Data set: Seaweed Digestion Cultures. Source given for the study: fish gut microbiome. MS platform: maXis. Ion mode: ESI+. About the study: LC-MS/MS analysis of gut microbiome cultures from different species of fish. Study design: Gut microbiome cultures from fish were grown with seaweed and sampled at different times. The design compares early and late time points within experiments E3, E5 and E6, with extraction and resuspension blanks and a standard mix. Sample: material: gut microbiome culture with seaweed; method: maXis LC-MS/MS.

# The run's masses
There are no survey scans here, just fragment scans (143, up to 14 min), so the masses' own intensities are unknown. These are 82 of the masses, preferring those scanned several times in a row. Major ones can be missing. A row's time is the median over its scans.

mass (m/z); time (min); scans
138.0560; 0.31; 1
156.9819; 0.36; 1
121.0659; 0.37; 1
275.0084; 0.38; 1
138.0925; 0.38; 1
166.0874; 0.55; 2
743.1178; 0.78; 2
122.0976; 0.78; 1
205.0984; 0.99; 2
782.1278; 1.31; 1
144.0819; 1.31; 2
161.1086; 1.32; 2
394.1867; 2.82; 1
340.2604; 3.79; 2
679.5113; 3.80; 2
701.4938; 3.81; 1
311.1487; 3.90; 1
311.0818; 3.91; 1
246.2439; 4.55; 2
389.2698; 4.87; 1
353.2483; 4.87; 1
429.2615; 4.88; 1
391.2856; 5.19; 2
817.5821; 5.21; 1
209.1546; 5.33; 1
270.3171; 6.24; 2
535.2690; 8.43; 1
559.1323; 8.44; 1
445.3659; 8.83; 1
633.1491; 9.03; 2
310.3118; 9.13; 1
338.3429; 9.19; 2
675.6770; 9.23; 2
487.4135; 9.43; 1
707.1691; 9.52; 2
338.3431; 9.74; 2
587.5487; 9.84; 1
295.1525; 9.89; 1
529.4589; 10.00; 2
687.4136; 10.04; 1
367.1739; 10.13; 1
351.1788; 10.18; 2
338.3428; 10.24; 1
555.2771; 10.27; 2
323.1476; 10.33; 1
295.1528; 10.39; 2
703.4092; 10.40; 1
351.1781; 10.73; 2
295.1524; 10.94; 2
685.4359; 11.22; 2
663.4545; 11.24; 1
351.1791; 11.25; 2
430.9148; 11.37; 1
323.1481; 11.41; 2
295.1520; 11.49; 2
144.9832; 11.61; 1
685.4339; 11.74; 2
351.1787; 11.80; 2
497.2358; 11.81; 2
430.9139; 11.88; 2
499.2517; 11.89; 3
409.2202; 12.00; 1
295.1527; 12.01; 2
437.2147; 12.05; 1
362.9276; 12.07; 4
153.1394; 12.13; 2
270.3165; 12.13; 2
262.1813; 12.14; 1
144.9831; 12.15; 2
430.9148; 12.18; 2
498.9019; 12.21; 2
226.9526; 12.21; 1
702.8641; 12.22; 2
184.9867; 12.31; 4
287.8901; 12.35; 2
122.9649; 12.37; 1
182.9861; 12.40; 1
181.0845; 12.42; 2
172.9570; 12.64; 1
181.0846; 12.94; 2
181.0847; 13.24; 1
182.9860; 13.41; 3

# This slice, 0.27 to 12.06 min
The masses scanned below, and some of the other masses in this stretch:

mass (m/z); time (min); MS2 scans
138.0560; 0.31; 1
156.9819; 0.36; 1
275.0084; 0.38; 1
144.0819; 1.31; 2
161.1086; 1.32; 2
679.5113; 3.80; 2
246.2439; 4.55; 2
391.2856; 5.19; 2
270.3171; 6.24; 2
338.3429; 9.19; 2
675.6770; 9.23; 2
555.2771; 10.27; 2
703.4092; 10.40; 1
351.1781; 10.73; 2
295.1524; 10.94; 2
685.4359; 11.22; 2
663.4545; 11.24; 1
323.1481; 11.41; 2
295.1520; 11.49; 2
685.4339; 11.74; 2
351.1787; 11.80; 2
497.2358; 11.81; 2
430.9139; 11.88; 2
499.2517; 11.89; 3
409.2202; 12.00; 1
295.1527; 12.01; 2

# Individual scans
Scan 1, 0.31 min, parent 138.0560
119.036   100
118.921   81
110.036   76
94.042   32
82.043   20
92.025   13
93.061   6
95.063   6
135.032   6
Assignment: Tentative composition C7H8NO2+. (p = 0.61)

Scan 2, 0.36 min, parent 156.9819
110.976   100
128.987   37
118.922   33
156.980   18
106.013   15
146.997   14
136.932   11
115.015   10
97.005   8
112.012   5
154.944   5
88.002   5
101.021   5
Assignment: Reads as inorganic or metal-containing ion. (p = 0.80)

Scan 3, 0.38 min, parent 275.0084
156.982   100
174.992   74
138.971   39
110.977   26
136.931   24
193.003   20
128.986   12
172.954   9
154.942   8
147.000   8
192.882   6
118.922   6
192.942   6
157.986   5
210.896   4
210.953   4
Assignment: Reads as metal adduct ion. (p = 0.84)

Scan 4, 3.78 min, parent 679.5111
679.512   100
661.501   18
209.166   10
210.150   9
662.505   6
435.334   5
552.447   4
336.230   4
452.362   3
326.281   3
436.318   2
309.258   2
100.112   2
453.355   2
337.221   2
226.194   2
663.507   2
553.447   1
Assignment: Mass differences fit H2O to 661.501. Tentatively O=C1CCCCC(=O)NCCCCCCNC(=O)CCCCC(=O)NCCCCCCNC(=O)CCCCC(=O)NCCCCCCN1 (C36H66N6O6, [M+H]+). (p = 0.60).
Candidates for C36H66N6O6 [M+H]+, with the chance of each: O=C1CCCCC(=O)NCCCCCCNC(=O)CCCCC(=O)NCCCCCCNC(=O)CCCCC(=O)NCCCCCCN1 0.60 | other 0.40

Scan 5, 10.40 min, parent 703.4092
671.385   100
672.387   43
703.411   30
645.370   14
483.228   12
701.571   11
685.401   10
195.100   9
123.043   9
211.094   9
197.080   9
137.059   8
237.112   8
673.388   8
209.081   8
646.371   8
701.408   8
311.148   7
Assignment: Mass differences fit H2O to 685.401, CH4O to 671.385. Formula candidates: C40H55N4O7+ 0.10.

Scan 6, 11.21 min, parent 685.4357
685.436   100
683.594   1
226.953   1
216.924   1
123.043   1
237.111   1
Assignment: The ion is C42H63NaO4P+. Another ion of the same compound would help confirm this.

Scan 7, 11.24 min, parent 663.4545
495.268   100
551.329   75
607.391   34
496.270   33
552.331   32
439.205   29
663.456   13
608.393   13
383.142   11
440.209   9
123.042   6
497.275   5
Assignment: Assigned ions: 607.391 C38H56O4P+, 551.329 C34H48O4P+, 495.268 C30H40O4P+, 439.205 C26H32O4P+. Putatively Tris(2,4-di-tert-butylphenyl)phosphate (C42H63O4P, [M+H]+): CC(C)(C)c1ccc(OP(=O)(Oc2ccc(C(C)(C)C)cc2C(C)(C)C)Oc2ccc(C(C)(C)C)cc2C(C)(C)C)c(C(C)(C)C)c1. (Organic acids and derivatives > Organic phosphoric acids and derivatives)

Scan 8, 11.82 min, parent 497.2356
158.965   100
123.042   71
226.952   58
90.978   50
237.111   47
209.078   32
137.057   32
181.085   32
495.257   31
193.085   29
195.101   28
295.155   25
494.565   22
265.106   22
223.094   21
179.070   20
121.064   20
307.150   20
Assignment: No confident match or formula.

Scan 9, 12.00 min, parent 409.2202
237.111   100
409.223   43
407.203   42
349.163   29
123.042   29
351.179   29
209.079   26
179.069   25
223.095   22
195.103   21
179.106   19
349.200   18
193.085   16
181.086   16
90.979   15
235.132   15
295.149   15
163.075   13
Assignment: Mass differences fit C2H4O2 to 349.200. Formula candidates: C17H33N2O9+ 0.15.

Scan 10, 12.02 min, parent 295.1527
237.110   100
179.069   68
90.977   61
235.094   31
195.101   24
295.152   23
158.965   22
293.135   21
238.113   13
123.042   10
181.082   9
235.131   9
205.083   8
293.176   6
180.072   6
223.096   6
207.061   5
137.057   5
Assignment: Tentative composition C14H24NaO5+. (p = 0.80).
Candidates for C14H24O5 [M+Na]+, with the chance of each: 1,2-bis[(4S)-2,2-dimethyl-1,3-dioxolan-4-yl]but-3-en-2-ol, C=CC(O)(CC1COC(C)(C)O1)C1COC(C)(C)O1 0.16 | other 0.84

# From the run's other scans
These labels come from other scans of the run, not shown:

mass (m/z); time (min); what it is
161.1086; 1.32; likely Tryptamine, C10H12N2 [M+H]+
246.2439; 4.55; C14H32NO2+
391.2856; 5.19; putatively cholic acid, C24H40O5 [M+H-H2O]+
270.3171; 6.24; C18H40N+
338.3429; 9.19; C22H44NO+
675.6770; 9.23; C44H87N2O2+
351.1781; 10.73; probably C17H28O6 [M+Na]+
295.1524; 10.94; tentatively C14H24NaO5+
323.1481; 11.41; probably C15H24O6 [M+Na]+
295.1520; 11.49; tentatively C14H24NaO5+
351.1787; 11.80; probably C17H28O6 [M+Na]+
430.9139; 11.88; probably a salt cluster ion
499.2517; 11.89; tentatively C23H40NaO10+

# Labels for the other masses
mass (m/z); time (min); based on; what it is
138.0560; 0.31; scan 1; tentatively C7H8NO2+
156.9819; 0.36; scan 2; probably an inorganic or metal-containing ion
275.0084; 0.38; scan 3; probably a metal adduct ion
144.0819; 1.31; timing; probably [M+H-NH3]+ of the molecule that gives 161.1086 (likely Tryptamine)
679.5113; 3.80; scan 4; tentatively O=C1CCCCC(=O)NCCCCCCNC(=O)CCCCC(=O)NCCCCCCNC(=O)CCCCC(=O)NCCCCCCN1, C36H66N6O6 [M+H]+, usually a lab contaminant
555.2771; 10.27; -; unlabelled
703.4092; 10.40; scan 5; unlabelled
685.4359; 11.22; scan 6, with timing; probably [M+Na]+ of the molecule that gives 663.4545 (putatively Tris(2,4-di-tert-butylphenyl)phosphate), usually a lab contaminant
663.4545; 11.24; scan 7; putatively Tris(2,4-di-tert-butylphenyl)phosphate, C42H63O4P [M+H]+, usually a lab contaminant
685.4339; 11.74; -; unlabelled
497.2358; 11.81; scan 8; unlabelled
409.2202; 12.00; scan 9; unlabelled
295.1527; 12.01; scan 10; tentatively C14H24NaO5+

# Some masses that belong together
- At 1.32 min, 2 masses probably come from one molecule, likely Tryptamine (C10H12N2): 161.1086 [M+H]+ and 144.0819 [M+H-NH3]+.
- At 11.24 min, 2 masses probably come from one molecule, putatively Tris(2,4-di-tert-butylphenyl)phosphate (C42H63O4P), usually a lab contaminant: 663.4545 [M+H]+ and 685.4359 [M+Na]+.